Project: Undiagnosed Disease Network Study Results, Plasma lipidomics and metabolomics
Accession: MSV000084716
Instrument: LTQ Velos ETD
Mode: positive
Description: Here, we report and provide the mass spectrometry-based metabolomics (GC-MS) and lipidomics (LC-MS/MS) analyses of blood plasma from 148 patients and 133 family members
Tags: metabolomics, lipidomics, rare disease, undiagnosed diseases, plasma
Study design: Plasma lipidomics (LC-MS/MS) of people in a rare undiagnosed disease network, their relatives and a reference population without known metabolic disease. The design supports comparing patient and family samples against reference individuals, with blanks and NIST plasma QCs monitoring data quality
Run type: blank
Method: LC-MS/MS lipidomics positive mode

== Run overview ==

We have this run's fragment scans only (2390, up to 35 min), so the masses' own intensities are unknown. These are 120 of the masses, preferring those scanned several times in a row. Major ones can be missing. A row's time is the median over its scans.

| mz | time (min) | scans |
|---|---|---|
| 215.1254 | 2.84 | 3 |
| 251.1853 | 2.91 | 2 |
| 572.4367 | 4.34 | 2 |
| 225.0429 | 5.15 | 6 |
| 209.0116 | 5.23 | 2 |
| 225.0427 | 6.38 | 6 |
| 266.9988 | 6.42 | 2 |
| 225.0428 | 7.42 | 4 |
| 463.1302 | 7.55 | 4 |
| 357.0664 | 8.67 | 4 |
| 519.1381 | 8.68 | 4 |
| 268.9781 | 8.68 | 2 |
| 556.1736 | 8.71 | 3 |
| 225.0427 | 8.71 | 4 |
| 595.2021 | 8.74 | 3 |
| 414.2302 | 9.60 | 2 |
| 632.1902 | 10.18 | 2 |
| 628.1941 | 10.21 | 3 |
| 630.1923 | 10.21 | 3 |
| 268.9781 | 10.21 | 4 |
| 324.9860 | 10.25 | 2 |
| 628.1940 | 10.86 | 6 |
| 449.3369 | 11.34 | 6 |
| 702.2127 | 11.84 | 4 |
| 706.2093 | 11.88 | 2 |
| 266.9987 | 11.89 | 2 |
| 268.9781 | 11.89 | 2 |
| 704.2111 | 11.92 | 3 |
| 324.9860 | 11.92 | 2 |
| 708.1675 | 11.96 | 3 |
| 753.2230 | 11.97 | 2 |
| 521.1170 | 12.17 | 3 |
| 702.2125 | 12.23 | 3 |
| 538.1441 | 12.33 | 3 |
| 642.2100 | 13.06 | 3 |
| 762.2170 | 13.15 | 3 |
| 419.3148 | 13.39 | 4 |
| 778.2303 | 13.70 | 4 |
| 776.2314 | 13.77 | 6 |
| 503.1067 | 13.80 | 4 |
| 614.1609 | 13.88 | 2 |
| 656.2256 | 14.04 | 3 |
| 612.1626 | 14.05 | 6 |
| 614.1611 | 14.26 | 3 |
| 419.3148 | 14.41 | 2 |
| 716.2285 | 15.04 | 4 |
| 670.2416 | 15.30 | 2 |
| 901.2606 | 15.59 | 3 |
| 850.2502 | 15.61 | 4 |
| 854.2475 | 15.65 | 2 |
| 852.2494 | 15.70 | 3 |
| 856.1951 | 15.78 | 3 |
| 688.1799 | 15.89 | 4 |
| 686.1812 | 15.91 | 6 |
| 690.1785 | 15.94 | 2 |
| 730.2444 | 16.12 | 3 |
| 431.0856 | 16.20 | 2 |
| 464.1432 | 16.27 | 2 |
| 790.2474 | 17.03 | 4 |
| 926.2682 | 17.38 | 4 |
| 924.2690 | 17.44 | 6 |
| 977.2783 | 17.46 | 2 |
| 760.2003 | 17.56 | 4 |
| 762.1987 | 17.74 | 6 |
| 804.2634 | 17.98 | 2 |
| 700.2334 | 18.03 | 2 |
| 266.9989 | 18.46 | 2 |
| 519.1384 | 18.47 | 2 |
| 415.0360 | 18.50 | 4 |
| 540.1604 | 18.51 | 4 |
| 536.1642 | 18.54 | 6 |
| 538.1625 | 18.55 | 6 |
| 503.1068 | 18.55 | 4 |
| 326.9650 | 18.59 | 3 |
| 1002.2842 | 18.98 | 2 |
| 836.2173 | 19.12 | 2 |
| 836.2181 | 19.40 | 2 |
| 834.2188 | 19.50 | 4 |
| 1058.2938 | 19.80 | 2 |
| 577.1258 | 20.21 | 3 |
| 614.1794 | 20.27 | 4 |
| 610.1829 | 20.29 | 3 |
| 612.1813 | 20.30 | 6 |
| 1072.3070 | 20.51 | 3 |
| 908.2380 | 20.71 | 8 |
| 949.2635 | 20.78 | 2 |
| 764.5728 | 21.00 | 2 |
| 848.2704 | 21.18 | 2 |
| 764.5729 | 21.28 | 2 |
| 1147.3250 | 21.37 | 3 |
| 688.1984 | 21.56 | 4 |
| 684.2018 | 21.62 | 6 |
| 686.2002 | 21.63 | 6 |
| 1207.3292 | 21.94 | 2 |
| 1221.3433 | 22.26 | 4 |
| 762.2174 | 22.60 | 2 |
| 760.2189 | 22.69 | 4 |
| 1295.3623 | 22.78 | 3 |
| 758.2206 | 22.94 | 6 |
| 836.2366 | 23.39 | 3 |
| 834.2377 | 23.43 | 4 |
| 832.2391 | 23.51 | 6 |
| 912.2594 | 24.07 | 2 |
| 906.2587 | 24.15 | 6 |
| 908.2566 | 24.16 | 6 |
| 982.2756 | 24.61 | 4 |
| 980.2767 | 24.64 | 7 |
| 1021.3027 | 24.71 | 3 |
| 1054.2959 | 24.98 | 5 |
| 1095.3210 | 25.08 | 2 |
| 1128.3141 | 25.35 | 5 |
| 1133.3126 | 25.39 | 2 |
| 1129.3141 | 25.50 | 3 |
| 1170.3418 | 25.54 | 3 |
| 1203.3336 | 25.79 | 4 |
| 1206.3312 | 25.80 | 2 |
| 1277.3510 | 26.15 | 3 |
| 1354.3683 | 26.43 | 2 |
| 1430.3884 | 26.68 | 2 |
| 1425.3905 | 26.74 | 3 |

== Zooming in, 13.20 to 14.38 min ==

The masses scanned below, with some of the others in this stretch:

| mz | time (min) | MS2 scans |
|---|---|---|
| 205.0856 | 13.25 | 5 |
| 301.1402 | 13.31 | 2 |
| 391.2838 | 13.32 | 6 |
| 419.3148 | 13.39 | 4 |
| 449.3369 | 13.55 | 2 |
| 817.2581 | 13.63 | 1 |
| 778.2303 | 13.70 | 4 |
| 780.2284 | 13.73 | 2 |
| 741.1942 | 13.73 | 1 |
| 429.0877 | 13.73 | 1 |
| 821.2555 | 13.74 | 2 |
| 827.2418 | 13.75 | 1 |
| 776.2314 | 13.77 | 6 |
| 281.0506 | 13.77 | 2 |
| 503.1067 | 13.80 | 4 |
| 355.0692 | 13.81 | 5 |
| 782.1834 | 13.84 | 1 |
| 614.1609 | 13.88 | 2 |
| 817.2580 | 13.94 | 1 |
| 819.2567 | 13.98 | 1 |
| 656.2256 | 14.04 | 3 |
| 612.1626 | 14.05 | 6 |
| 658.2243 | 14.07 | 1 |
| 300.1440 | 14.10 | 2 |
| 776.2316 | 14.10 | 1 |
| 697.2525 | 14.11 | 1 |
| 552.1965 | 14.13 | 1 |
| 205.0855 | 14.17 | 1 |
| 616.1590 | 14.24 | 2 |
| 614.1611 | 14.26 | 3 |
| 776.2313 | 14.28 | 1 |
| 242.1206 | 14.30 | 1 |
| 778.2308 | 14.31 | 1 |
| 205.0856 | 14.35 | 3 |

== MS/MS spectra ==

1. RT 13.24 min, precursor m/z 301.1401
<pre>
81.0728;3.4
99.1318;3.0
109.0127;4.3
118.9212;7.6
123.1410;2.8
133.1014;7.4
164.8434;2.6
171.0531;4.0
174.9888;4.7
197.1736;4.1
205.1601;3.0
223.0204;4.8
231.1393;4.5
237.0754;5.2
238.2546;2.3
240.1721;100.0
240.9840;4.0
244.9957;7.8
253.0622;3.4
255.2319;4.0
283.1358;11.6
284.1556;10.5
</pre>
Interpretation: Composition C16H22NaO4+; not identified further. Another ion of the same compound would help confirm this. Much of the strong signal is not assigned to this ion.

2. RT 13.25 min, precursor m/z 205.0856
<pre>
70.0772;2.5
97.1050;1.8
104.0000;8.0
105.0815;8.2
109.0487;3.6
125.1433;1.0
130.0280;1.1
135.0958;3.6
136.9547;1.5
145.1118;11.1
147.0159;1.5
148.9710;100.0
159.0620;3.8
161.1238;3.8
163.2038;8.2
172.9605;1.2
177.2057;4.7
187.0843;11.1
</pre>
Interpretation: Composition C12H13O3+; not identified further. A better scan would help confirm this. Much of the strong signal is not assigned to this ion.

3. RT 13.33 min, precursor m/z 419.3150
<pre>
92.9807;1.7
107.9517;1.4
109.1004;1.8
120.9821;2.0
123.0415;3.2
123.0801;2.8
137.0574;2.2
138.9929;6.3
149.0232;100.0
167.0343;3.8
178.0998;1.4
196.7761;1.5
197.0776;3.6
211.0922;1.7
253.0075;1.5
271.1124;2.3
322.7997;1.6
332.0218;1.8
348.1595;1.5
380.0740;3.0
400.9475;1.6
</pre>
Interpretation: Composition C26H43O4+; not identified further. (p = 0.91). Likely class: Benzene and substituted derivatives.
Ranked candidates for C26H42O4 [M+H]+:
Diisononyl phthalate, CC(C)CCCCCCOC(=O)c1ccccc1C(=O)OCCCCCCC(C)C 0.11
Dinonyl phthalate, CCCCCCCCCOC(=O)c1ccccc1C(=O)OCCCCCCCCC 0.06
Octyl decyl phthalate, CCCCCCCCCCOC(=O)c1ccccc1C(=O)OCCCCCCCC 0.05
1-O-heptyl 2-O-(9-methyldecyl) benzene-1,2-dicarboxylate, CCCCCCCOC(=O)c1ccccc1C(=O)OCCCCCCCCC(C)C 0.03
none of these 0.75
Peaks:
149.0232 C8H5O3+

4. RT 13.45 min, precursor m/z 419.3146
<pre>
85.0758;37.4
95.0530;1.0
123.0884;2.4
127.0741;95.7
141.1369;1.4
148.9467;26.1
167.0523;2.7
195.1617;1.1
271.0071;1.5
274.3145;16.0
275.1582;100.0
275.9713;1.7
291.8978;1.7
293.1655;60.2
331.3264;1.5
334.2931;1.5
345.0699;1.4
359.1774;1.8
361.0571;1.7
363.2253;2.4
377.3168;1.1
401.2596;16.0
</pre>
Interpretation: Ion formula probably C26H43O4+. A better scan would help confirm this. Much of the strong signal is not assigned to this ion.

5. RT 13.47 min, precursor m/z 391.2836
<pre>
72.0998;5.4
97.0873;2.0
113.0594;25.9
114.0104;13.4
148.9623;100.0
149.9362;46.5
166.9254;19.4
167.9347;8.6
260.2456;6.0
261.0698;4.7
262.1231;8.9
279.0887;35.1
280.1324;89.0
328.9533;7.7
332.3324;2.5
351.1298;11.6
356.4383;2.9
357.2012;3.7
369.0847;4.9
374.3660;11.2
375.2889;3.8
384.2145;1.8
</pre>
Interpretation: Ion formula probably C24H39O4+. Much of the strong signal is not assigned to this ion.

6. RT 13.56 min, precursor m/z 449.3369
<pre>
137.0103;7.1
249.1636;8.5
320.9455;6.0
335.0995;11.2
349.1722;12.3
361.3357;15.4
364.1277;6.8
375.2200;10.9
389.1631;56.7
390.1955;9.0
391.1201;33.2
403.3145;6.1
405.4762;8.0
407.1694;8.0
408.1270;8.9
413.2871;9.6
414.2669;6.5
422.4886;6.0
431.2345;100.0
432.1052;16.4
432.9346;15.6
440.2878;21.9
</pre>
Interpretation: Ion formula probably C26H45N2O4+. A better scan would help confirm this. Much of the strong signal is not assigned to this ion.

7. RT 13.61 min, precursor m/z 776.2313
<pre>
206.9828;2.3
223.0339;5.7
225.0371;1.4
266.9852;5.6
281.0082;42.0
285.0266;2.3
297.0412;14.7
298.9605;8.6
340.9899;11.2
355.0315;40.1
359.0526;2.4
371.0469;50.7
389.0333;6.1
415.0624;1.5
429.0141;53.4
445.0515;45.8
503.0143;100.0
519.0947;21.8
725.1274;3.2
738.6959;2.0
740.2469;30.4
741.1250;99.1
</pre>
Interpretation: Likely siloxane background ion. A better scan would help confirm this. (p = 0.93)

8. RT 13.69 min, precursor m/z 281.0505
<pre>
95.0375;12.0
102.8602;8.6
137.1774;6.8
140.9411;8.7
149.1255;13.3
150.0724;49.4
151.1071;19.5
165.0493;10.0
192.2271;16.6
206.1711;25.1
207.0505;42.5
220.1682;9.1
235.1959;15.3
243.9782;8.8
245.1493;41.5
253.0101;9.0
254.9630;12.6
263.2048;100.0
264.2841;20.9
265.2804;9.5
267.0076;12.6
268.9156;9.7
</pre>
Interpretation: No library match. Formula: undetermined. Neutral losses: C2H2O3 to 207.0505.

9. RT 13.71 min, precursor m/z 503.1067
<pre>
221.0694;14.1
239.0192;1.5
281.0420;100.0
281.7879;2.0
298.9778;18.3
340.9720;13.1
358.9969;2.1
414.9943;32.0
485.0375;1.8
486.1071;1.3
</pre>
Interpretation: Likely siloxane background ion. A better scan would help confirm this. (p = 0.93)

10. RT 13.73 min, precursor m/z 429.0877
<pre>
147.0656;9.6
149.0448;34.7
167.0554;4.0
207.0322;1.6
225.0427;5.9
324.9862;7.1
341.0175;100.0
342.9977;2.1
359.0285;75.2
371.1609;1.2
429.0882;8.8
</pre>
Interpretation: Likely siloxane background ion. (p = 0.95)

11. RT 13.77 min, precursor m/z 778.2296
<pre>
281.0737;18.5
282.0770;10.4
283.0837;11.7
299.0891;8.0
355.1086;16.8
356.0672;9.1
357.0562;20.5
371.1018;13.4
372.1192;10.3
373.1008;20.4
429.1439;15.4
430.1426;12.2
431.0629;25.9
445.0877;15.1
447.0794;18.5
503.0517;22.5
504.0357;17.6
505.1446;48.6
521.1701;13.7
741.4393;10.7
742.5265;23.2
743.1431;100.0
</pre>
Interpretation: Likely siloxane background ion. A better scan would help confirm this. (p = 0.93)

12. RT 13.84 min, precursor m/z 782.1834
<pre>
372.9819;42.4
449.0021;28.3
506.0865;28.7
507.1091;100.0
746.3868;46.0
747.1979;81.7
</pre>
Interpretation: Likely Fast green FCF, CCN(Cc1cccc(S(=O)(=O)O)c1)c1ccc(C(=C2C=CC(=[N+](CC)Cc3cccc(S(=O)(=O)O)c3)C=C2)c2ccc(O)cc2S(=O)(=O)[O-])cc1 (C37H36N2O10S3, [M+NH4]+). (p = 0.75).
Ranked candidates for C37H36N2O10S3 [M+NH4]+:
Fast green FCF, CCN(Cc1cccc(S(=O)(=O)O)c1)c1ccc(C(=C2C=CC(=[N+](CC)Cc3cccc(S(=O)(=O)O)c3)C=C2)c2ccc(O)cc2S(=O)(=O)[O-])cc1 0.75
none of these 0.25

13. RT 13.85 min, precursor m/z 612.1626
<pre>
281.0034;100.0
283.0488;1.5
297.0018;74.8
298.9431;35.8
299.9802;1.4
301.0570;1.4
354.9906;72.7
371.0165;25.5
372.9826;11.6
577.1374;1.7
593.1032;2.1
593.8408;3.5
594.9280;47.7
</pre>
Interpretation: Likely siloxane background ion. A better scan would help confirm this. (p = 0.93)

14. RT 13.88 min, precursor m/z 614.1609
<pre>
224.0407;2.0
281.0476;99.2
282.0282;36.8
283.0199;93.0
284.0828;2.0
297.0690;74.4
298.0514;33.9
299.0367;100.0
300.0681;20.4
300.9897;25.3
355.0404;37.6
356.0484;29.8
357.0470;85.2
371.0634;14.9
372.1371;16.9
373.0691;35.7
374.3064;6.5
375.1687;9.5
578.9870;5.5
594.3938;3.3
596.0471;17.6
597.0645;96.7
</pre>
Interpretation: Likely siloxane background ion. A better scan would help confirm this. (p = 0.93)

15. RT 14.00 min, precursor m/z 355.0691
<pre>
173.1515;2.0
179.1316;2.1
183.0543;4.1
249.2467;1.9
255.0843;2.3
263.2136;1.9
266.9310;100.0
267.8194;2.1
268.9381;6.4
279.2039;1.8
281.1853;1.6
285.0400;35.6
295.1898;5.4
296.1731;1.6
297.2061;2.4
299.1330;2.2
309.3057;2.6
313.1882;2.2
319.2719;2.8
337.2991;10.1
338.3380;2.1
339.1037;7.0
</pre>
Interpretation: Likely siloxane background ion. A better scan would help confirm this. (p = 0.93)

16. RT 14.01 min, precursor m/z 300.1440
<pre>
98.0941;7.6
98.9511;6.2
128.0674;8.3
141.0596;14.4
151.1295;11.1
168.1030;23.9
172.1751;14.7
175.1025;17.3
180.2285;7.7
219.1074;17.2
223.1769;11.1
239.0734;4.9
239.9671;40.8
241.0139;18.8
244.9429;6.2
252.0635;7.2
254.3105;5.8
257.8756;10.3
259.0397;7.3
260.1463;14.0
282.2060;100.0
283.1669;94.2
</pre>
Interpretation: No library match. Formula: undetermined. Neutral losses: C5H8O4 to 168.1030. By mass alone: 168.1030 C9H14NO2+.

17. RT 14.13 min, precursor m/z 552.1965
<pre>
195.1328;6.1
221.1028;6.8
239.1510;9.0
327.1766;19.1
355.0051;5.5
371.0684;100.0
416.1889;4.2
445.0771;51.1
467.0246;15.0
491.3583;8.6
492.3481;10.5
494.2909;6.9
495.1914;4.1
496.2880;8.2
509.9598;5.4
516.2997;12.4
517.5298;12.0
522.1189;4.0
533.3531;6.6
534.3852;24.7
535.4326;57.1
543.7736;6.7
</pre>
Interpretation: Likely siloxane background ion. A better scan would help confirm this. (p = 0.93)

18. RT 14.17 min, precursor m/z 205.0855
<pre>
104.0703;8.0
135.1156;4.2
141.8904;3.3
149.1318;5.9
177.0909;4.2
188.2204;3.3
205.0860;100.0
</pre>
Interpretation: Ion formula probably C12H13O3+. A better scan would help confirm this.

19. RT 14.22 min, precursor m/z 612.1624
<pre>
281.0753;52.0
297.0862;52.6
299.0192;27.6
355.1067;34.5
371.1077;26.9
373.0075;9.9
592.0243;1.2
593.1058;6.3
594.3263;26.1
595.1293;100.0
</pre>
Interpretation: Likely siloxane background ion. A better scan would help confirm this. (p = 0.93)

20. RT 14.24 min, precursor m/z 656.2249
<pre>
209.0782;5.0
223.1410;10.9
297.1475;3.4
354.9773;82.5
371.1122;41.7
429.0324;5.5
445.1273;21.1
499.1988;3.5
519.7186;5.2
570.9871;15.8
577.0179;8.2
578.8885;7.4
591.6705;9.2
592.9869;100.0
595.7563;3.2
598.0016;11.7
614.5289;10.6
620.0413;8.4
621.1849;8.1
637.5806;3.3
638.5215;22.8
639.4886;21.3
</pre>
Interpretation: Likely siloxane background ion. A better scan would help confirm this. (p = 0.93)

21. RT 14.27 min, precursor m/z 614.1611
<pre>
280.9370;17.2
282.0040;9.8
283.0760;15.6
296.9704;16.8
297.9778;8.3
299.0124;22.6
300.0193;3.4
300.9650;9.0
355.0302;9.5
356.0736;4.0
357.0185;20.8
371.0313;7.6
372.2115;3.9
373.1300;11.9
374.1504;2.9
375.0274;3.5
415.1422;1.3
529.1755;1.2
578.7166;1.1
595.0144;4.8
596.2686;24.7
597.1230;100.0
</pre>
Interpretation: Likely siloxane background ion. A better scan would help confirm this. (p = 0.93)

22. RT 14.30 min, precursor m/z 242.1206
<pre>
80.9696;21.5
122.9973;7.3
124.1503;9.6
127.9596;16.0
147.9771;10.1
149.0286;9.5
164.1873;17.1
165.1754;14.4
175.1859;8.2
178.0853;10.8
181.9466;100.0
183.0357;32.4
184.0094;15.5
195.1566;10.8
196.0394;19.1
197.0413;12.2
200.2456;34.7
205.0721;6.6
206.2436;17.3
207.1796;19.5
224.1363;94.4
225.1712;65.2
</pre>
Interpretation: Ion formula probably C12H20NO2S+. A better scan would help confirm this. Much of the strong signal is not assigned to this ion.

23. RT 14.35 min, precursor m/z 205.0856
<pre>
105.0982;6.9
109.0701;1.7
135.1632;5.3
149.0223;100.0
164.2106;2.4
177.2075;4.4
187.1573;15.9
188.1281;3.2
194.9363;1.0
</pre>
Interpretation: Composition C12H13O3+; not identified further. (p = 0.97).
Peaks:
149.0223 C8H5O3+ loss of C4H8

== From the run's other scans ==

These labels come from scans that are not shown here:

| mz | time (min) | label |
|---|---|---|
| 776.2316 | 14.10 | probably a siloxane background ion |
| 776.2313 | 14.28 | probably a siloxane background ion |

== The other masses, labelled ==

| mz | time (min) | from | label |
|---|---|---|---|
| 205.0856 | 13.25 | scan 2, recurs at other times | probably C12H13O3+ (the spectrum may be mixed) (perhaps background, or a peak's tail) |
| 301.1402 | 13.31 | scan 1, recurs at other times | probably C16H22NaO4+ (the spectrum may be mixed) (perhaps background, or a peak's tail) |
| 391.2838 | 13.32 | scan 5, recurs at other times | tentatively C24H39O4+ (the spectrum may be mixed) (perhaps background, or a peak's tail) |
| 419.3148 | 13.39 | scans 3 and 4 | C26H43O4+ |
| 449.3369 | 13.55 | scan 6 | tentatively C26H45N2O4+ (the spectrum may be mixed) |
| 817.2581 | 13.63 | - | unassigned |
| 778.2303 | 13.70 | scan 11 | probably a siloxane background ion |
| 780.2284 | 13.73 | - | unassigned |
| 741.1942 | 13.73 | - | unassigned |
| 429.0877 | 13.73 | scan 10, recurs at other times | probably a siloxane background ion (perhaps background, or a peak's tail) |
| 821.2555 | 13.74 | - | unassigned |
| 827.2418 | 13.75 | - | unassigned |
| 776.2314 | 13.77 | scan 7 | probably a siloxane background ion |
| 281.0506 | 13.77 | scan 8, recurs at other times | unassigned (perhaps background, or a peak's tail) |
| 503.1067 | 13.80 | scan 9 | probably a siloxane background ion |
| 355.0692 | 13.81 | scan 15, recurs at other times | probably a siloxane background ion (perhaps background, or a peak's tail) |
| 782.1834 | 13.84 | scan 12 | likely Fast green FCF, C37H36N2O10S3 [M+NH4]+, usually a lab contaminant |
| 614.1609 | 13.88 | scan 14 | probably a siloxane background ion |
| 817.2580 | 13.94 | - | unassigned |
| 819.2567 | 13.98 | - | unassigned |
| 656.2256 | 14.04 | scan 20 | probably a siloxane background ion |
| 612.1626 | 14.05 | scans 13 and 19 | probably a siloxane background ion |
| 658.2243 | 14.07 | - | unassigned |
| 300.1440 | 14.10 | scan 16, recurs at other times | unassigned (perhaps background, or a peak's tail) |
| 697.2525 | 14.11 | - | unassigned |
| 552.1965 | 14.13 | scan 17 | probably a siloxane background ion |
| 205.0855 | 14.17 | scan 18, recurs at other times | tentatively C12H13O3+ (perhaps background, or a peak's tail) |
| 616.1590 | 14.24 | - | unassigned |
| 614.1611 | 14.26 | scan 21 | probably a siloxane background ion |
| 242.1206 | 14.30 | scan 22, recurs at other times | tentatively C12H20NO2S+ (the spectrum may be mixed) (perhaps background, or a peak's tail) |
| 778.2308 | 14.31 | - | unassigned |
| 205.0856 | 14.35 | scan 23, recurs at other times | C12H13O3+ (perhaps background, or a peak's tail) |